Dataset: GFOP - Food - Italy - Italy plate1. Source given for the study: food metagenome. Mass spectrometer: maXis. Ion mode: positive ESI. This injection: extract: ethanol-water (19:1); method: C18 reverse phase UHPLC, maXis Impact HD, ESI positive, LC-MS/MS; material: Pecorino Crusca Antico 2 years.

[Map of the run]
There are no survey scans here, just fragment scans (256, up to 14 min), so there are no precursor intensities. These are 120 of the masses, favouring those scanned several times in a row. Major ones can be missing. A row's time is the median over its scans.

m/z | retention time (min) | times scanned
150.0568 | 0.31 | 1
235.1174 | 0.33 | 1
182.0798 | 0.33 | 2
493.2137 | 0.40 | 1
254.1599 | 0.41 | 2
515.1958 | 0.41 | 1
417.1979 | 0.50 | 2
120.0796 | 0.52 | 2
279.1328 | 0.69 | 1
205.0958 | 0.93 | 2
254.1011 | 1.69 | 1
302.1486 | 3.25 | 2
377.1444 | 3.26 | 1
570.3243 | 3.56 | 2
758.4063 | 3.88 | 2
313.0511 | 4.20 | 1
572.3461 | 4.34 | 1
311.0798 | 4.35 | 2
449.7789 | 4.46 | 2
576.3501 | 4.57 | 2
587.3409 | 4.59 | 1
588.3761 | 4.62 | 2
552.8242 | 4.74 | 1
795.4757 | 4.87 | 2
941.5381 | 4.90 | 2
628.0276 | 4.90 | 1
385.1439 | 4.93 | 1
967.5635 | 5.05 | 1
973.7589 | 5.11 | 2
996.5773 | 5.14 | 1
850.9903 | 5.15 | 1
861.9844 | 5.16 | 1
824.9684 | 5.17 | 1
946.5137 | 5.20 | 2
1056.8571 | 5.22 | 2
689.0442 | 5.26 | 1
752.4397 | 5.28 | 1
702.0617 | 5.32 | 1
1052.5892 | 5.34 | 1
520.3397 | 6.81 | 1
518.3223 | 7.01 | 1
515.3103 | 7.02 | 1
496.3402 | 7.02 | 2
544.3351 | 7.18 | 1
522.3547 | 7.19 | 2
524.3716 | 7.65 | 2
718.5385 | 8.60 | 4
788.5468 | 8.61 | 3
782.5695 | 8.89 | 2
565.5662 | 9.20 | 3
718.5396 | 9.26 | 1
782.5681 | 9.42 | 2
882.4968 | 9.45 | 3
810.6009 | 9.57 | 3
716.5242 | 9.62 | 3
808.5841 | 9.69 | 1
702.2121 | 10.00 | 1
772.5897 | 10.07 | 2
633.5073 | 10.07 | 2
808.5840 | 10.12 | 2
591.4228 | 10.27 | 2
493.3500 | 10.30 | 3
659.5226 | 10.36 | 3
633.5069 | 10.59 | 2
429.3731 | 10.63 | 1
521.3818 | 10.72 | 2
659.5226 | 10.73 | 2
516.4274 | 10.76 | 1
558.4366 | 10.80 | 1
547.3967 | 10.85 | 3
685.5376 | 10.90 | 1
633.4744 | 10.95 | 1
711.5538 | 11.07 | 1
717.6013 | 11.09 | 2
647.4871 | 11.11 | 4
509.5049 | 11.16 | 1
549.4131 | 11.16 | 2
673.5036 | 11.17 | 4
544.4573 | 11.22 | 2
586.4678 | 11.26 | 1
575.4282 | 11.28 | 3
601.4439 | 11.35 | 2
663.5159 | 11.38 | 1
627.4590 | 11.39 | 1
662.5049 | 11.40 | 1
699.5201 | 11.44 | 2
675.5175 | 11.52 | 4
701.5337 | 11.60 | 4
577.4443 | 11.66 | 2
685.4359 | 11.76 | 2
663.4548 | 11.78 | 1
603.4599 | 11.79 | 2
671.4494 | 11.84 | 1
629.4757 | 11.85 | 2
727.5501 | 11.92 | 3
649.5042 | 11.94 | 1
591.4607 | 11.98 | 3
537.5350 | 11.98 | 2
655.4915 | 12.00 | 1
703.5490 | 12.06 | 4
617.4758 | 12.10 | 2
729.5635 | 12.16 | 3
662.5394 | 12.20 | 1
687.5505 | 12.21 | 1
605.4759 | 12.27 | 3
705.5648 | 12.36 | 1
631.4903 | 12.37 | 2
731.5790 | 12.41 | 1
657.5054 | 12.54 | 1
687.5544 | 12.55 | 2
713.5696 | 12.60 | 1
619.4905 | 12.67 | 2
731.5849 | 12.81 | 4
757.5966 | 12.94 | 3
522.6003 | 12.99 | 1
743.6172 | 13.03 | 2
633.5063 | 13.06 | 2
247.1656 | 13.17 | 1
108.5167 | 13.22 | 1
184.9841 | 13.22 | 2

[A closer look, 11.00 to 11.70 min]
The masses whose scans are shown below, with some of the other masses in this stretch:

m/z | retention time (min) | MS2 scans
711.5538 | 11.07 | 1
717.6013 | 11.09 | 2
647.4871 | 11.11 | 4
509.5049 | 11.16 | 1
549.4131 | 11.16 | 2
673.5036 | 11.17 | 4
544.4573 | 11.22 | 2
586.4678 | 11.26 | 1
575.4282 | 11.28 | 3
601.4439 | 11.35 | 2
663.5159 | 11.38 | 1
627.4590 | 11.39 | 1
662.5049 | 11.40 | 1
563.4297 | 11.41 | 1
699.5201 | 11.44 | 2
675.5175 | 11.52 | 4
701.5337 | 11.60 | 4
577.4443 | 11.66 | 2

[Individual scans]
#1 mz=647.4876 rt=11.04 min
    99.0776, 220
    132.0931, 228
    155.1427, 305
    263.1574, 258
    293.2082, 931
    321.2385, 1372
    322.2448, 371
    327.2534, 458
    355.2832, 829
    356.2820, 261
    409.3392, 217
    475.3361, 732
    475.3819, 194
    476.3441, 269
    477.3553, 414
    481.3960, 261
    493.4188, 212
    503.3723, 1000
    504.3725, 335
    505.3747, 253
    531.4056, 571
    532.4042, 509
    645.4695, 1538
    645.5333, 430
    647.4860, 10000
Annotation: Best ion formula, uncertain: C37H68NaO7+. This scan alone may not settle the call. Estimated probability 0.70.
Peak assignments: 647.4860 = C37H68NaO7+ (precursor); 503.3723 = C29H52NaO5+; 481.3960 = C31H54NaO2+; 475.3361 = C27H48NaO5+; 409.3392 = C27H46NaO+; 327.2534 = C19H35O4+; 263.1574 = C14H24NaO3+; 155.1427 = C10H19O+

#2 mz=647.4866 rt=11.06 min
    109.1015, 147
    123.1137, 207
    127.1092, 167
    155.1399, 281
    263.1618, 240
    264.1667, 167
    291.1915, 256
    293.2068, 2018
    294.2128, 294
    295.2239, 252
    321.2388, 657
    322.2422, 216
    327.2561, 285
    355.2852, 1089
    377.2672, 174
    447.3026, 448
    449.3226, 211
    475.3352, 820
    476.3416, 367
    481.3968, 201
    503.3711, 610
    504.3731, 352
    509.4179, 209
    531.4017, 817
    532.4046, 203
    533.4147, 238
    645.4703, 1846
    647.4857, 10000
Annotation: Best ion formula, uncertain: C37H68NaO7+. This scan alone may not settle the call. Estimated probability 0.72.
Peak assignments: 647.4857 = C37H68NaO7+ (precursor); 531.4017 = C31H56NaO5+; 503.3711 = C29H52NaO5+; 481.3968 = C31H54NaO2+; 475.3352 = C27H48NaO5+; 447.3026 = C25H44NaO5+; 355.2852 = C21H39O4+; 155.1399 = C10H19O+; 127.1092 = C8H15O+; 109.1015 = C8H13+

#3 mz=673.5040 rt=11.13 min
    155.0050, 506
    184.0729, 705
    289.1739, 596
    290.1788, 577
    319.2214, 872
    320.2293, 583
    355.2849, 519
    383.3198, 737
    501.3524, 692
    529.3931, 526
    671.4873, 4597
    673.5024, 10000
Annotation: Best ion formula, uncertain: C39H70NaO7+. This scan alone may not settle the call.

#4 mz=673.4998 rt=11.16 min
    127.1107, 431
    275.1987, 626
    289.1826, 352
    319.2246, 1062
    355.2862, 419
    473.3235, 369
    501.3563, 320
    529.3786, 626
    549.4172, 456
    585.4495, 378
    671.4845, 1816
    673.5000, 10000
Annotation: Best ion formula, uncertain: C39H70NaO7+. This scan alone may not settle the call. Estimated probability 0.70.
Peak assignments: 673.5000 = C39H70NaO7+ (precursor); 549.4172 = C33H57O6+; 529.3786 = C31H54NaO5+; 501.3563 = C29H50NaO5+; 473.3235 = C27H46NaO5+; 127.1107 = C8H15O+

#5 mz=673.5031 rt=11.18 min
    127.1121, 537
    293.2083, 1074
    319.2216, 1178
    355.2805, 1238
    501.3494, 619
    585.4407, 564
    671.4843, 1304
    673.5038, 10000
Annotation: Best ion formula, uncertain: C39H70NaO7+. This scan alone may not settle the call. Estimated probability 0.72.
Peak assignments: 673.5038 = C39H70NaO7+ (precursor); 501.3494 = C29H50NaO5+; 127.1121 = C8H15O+

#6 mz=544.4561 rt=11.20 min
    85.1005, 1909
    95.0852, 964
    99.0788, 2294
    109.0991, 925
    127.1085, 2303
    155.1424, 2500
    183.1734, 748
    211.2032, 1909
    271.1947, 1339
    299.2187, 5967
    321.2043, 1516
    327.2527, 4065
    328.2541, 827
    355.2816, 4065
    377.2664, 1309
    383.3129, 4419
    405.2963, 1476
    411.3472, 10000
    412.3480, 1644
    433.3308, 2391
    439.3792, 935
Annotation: Ion formula C31H62NO6+; adduct and structure open. Estimated probability 1.00. Class: Glycerolipids.
Peak assignments: 383.3129 = C23H43O4+; 355.2816 = C21H39O4+; 327.2527 = C19H35O4+; 299.2187 = C17H31O4+; 211.2032 = C14H27O+; 183.1734 = C12H23O+; 155.1424 = C10H19O+; 109.0991 = C8H13+; 99.0788 = C6H11O+; 95.0852 = C7H11+; 85.1005 = C6H13+

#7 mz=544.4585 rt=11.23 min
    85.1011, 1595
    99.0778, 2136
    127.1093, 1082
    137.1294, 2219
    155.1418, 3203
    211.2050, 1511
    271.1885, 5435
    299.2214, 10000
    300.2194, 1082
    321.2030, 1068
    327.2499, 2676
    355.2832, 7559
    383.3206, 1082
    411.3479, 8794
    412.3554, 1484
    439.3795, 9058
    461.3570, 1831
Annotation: Ion formula C31H62NO6+; adduct and structure open. Estimated probability 0.97. Class: Glycerolipids. This scan alone may not settle the call.
Peak assignments: 412.3554 = C28H46NO+; 355.2832 = C21H39O4+; 327.2499 = C19H35O4+; 299.2214 = C17H31O4+; 271.1885 = C15H27O4+; 211.2050 = C14H27O+; 155.1418 = C10H19O+; 127.1093 = C8H15O+; 99.0778 = C6H11O+; 85.1011 = C6H13+

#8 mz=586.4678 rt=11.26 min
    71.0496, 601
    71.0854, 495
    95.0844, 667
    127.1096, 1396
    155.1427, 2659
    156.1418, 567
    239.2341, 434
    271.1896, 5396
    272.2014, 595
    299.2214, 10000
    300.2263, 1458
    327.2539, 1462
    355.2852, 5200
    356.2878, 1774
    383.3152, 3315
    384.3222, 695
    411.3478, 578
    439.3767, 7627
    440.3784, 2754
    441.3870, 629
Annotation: Ranked ion formulas (unconfirmed): C33H64NO7+ 0.40. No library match.

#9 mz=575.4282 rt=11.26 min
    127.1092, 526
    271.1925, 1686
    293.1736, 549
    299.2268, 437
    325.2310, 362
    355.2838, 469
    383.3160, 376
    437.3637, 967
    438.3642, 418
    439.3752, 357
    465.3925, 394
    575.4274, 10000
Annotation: Ion formula C33H60NaO6+; adduct and structure open. Estimated probability 1.00. Class: Glycerolipids.
Peak assignments: 575.4274 = C33H60NaO6+ (precursor); 437.3637 = C27H49O4+; 383.3160 = C23H43O4+; 355.2838 = C21H39O4+; 293.1736 = C17H25O4+; 127.1092 = C8H15O+

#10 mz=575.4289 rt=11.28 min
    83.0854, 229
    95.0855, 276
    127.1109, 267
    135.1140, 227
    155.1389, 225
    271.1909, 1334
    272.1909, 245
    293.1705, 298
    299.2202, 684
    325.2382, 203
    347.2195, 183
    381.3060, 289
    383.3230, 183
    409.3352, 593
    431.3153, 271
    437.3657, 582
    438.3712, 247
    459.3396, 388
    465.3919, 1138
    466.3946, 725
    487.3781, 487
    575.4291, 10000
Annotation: Likely formula C33H60O6 ([M+Na]+, ion C33H60NaO6+). Estimated probability 0.95. Class: Glycerolipids.
Peak assignments: 575.4291 = C33H60NaO6+ (precursor); 487.3781 = C31H51O4+; 459.3396 = C27H48NaO4+; 383.3230 = C25H44NaO+; 381.3060 = C25H42NaO+; 347.2195 = C19H32NaO4+; 325.2382 = C19H33O4+; 271.1909 = C15H27O4+; 127.1109 = C8H15O+; 95.0855 = C7H11+; 83.0854 = C6H11+

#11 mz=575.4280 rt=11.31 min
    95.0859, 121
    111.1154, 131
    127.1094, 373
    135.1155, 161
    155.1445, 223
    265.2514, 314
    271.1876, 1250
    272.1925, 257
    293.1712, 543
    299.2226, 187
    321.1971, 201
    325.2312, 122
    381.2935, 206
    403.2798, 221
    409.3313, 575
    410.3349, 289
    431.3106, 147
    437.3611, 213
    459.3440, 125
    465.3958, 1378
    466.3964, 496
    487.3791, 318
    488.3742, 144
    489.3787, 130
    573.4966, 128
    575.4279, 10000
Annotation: Ion formula C33H60NaO6+; adduct and structure open. Estimated probability 0.98. Class: Glycerolipids.
Peak assignments: 575.4279 = C33H60NaO6+ (precursor); 487.3791 = C31H51O4+; 459.3440 = C27H48NaO4+; 431.3106 = C25H44NaO4+; 409.3313 = C25H45O4+; 403.2798 = C23H40NaO4+; 299.2226 = C17H31O4+; 265.2514 = C18H33O+; 135.1155 = C10H15+; 127.1094 = C8H15O+; 111.1154 = C8H15+; 95.0859 = C7H11+

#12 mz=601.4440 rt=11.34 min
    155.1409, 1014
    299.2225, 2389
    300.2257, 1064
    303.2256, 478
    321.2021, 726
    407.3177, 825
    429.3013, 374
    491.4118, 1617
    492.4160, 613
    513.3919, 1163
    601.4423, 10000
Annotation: Best ion formula, uncertain: C35H62NaO6+.
Peak assignments: 601.4423 = C35H62NaO6+ (precursor); 303.2256 = C18H32NaO2+; 299.2225 = C17H31O4+; 155.1409 = C10H19O+

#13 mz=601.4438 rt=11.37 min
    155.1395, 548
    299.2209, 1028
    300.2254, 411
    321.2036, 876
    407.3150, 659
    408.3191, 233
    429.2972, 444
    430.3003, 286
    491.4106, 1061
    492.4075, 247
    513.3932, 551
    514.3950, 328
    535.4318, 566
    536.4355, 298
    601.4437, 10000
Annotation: Best ion formula, uncertain: C35H62NaO6+.
Peak assignments: 601.4437 = C35H62NaO6+ (precursor); 491.4106 = C31H55O4+; 429.2972 = C25H42NaO4+; 407.3150 = C25H43O4+; 299.2209 = C17H31O4+

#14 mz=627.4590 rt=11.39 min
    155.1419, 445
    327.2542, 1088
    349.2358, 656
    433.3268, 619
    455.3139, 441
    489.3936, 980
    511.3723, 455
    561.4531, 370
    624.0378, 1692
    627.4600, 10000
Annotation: Ion formula C37H64NaO6+; adduct and structure open. Estimated probability 0.93. Class: Glycerolipids. This scan alone may not settle the call.
Peak assignments: 627.4600 = C37H64NaO6+ (precursor); 511.3723 = C31H52NaO4+; 489.3936 = C31H53O4+; 455.3139 = C27H44NaO4+; 327.2542 = C19H35O4+; 155.1419 = C10H19O+

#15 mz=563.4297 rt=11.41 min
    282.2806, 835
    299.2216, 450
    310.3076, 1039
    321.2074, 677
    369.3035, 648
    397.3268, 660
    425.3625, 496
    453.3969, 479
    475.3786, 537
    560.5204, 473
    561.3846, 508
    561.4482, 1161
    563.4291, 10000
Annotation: Ion formula C32H60NaO6+; adduct and structure open. This scan alone may not settle the call.

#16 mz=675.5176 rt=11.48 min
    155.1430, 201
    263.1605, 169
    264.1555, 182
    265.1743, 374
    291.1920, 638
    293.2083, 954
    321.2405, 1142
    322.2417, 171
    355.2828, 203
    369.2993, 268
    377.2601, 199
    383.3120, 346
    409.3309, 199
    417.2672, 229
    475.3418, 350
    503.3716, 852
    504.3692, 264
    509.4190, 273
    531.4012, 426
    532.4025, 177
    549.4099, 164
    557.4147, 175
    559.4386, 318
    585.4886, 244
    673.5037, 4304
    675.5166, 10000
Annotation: Best ion formula, uncertain: C39H72NaO7+. This scan alone may not settle the call.

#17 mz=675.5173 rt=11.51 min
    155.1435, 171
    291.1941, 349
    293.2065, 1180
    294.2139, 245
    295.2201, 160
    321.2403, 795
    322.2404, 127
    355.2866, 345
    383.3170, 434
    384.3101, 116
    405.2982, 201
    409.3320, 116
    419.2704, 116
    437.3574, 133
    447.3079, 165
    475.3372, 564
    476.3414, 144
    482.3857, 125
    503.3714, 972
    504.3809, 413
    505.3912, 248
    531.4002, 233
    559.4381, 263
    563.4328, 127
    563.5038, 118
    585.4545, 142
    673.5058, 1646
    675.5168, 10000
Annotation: Best ion formula, uncertain: C39H72NaO7+. This scan alone may not settle the call. Estimated probability 0.83.
Peak assignments: 675.5168 = C39H72NaO7+ (precursor); 563.5038 = C36H67O4+; 531.4002 = C31H56NaO5+; 503.3714 = C29H52NaO5+; 475.3372 = C27H48NaO5+; 447.3079 = C25H44NaO5+; 419.2704 = C23H40NaO5+; 409.3320 = C25H45O4+; 383.3170 = C23H43O4+; 295.2201 = C16H32NaO3+; 155.1435 = C10H19O+

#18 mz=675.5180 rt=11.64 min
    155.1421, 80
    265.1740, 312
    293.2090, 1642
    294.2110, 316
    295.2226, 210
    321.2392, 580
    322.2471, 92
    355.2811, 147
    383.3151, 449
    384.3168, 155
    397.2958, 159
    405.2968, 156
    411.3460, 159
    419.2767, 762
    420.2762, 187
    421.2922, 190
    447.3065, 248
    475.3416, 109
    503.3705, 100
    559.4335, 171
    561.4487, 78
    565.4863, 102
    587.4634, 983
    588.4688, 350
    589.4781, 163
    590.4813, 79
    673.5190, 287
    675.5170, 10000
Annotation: Best ion formula, uncertain: C39H72NaO7+.
Peak assignments: 675.5170 = C39H72NaO7+ (precursor); 565.4863 = C37H66NaO2+; 559.4335 = C33H60NaO5+; 503.3705 = C29H52NaO5+; 447.3065 = C25H44NaO5+; 419.2767 = C23H40NaO5+; 397.2958 = C23H41O5+; 383.3151 = C23H43O4+; 265.1740 = C14H26NaO3+; 155.1421 = C10H19O+

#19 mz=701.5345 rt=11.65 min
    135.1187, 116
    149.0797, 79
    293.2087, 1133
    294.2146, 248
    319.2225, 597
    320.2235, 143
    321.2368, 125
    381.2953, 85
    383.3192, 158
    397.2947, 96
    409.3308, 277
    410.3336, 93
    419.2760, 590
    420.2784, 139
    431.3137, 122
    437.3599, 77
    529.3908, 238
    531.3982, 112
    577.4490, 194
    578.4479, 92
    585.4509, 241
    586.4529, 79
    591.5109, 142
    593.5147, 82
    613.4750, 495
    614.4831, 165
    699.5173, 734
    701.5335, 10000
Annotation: Best ion formula, uncertain: C41H74NaO7+.
Peak assignments: 701.5335 = C41H74NaO7+ (precursor); 593.5147 = C37H69O5+; 585.4509 = C35H62NaO5+; 409.3308 = C25H45O4+; 397.2947 = C23H41O5+; 149.0797 = C6H13O4+

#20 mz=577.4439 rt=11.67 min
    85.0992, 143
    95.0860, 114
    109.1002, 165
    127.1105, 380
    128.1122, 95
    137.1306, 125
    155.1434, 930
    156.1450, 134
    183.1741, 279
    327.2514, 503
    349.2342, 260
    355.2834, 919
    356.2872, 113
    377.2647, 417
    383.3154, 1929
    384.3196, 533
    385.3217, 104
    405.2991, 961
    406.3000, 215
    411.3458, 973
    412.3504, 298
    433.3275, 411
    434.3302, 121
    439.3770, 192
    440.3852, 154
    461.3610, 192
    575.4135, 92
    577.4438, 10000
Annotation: Likely formula C33H62O6 ([M+Na]+, ion C33H62NaO6+). Estimated probability 0.98. Class: Glycerolipids.
Peak assignments: 577.4438 = C33H62NaO6+ (precursor); 461.3610 = C27H50NaO4+; 433.3275 = C25H46NaO4+; 405.2991 = C23H42NaO4+; 383.3154 = C23H43O4+; 377.2647 = C21H38NaO4+; 355.2834 = C21H39O4+; 349.2342 = C19H34NaO4+; 183.1741 = C12H23O+; 155.1434 = C10H19O+; 127.1105 = C8H15O+; 109.1002 = C8H13+; 95.0860 = C7H11+; 85.0992 = C6H13+

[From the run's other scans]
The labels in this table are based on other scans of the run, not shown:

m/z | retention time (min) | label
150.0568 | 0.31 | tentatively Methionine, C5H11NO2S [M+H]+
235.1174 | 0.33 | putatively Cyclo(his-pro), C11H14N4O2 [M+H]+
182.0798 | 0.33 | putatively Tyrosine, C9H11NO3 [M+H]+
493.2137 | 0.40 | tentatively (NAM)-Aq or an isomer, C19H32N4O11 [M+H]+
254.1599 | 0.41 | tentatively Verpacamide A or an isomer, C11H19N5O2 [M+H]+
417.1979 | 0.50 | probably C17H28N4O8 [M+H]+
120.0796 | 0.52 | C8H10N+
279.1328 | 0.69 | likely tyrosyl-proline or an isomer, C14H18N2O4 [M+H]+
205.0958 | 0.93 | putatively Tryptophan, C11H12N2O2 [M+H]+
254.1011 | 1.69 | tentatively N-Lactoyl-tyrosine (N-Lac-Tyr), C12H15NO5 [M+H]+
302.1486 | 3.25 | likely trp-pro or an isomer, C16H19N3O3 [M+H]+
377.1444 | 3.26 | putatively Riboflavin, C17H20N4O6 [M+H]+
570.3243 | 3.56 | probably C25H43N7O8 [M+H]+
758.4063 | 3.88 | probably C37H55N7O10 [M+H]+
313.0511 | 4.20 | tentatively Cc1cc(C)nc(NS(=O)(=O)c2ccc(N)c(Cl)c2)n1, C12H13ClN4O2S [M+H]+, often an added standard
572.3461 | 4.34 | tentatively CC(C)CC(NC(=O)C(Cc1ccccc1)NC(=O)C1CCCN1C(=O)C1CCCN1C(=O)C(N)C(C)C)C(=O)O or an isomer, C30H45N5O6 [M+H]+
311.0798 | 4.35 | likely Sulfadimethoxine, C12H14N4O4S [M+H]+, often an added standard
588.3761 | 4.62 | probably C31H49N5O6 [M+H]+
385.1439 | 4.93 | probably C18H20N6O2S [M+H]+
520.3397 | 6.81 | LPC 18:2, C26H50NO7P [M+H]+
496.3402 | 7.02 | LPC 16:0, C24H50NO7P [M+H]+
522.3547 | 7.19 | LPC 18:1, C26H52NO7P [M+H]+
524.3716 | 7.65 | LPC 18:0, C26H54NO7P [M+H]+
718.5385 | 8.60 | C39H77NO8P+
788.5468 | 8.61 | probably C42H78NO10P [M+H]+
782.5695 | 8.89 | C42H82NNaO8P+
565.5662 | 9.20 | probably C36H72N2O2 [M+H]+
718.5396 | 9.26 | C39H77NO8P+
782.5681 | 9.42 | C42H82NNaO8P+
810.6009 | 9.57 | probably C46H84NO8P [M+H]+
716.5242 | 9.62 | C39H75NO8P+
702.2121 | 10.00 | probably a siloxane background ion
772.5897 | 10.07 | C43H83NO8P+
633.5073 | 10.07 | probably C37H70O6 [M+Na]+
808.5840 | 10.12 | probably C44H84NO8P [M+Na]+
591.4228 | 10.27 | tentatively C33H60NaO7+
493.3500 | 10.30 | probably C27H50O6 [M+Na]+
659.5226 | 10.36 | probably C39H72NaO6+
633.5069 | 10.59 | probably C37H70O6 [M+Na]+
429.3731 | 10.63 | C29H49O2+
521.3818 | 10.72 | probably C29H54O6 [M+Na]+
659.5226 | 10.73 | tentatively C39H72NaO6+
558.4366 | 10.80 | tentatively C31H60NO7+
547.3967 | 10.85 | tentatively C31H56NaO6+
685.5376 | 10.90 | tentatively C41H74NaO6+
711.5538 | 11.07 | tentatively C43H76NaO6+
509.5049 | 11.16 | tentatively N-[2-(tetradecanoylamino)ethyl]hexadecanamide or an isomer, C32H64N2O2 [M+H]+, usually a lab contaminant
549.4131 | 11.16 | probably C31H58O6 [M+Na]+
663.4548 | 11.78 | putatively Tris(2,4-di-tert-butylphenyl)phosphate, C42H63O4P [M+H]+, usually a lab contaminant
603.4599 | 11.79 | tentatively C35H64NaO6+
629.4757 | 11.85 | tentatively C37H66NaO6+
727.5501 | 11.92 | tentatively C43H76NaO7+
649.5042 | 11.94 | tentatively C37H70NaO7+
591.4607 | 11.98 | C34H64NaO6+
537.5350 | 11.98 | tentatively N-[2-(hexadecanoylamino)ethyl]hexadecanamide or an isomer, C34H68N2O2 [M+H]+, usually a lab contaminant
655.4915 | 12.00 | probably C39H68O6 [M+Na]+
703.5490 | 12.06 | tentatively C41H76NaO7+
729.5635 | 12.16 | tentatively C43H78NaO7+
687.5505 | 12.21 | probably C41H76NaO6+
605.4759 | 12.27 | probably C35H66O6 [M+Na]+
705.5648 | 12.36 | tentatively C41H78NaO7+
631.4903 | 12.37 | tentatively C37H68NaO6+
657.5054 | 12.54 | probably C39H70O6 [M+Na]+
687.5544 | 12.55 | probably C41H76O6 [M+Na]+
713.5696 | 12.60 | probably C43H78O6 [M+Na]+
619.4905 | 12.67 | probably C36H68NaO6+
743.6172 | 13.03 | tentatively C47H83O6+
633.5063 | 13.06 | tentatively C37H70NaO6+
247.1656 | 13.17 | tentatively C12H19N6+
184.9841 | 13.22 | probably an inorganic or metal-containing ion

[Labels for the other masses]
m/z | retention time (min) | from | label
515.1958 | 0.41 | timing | probably [M+Na]+ of the molecule that gives 493.2137 (tentatively (NAM)-Aq or an isomer)
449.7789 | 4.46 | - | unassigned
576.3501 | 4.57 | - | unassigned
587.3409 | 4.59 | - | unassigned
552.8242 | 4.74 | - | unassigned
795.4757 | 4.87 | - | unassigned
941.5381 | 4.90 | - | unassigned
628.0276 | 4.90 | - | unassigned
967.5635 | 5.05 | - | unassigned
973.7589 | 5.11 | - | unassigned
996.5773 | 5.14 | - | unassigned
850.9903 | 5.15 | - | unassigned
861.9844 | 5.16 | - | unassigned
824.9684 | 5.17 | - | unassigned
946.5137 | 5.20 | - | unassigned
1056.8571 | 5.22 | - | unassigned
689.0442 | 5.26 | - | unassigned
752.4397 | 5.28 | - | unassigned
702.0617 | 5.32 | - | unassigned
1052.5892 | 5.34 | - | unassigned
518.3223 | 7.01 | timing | probably [M+Na]+ of the molecule that gives 496.3402 (LPC 16:0)
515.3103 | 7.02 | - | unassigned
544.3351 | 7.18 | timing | probably [M+Na]+ of the molecule that gives 522.3547 (LPC 18:1)
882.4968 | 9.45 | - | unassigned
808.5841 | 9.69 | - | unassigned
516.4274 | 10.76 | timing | probably [M+NH4]+ of the molecule that gives 521.3818 (C29H54O6)
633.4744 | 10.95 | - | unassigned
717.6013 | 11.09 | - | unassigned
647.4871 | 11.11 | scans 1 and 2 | tentatively C37H68NaO7+
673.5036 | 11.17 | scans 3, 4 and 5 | tentatively C39H70NaO7+
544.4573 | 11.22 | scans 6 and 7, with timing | probably [M+NH4]+ of the molecule that gives 549.4131 (C31H58O6)
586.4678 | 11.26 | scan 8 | unassigned
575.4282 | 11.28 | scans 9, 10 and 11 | probably C33H60O6 [M+Na]+
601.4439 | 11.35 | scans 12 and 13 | tentatively C35H62NaO6+
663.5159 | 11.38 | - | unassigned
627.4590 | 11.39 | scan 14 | probably C37H64NaO6+
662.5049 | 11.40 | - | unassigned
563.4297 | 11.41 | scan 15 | probably C32H60NaO6+
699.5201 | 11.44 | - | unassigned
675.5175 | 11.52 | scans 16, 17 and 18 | tentatively C39H72NaO7+
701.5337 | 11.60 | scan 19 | tentatively C41H74NaO7+
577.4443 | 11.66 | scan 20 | probably C33H62O6 [M+Na]+
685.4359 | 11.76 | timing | probably [M+Na]+ of the molecule that gives 663.4548 (putatively Tris(2,4-di-tert-butylphenyl)phosphate), usually a lab contaminant
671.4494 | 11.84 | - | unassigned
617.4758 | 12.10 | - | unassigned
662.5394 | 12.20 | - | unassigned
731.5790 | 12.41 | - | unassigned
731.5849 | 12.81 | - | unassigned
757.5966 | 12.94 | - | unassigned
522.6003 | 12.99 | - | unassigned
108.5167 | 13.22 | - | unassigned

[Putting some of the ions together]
- At 0.40 min, 2 masses probably come from one molecule, tentatively (NAM)-Aq or an isomer (C19H32N4O11): 493.2137 [M+H]+ and 515.1958 [M+Na]+.
- At 7.02 min, 2 masses probably come from one molecule, LPC 16:0 (C24H50NO7P): 496.3402 [M+H]+ and 518.3223 [M+Na]+.
- At 7.19 min, 2 masses probably come from one molecule, LPC 18:1 (C26H52NO7P): 522.3547 [M+H]+ and 544.3351 [M+Na]+.
- At 10.72 min, 2 masses probably come from one molecule, C29H54O6: 521.3818 [M+Na]+ and 516.4274 [M+NH4]+.
- At 11.16 min, 2 masses probably come from one molecule, C31H58O6: 549.4131 [M+Na]+ and 544.4573 [M+NH4]+.
- At 11.78 min, 2 masses probably come from one molecule, putatively Tris(2,4-di-tert-butylphenyl)phosphate (C42H63O4P), usually a lab contaminant: 663.4548 [M+H]+ and 685.4359 [M+Na]+.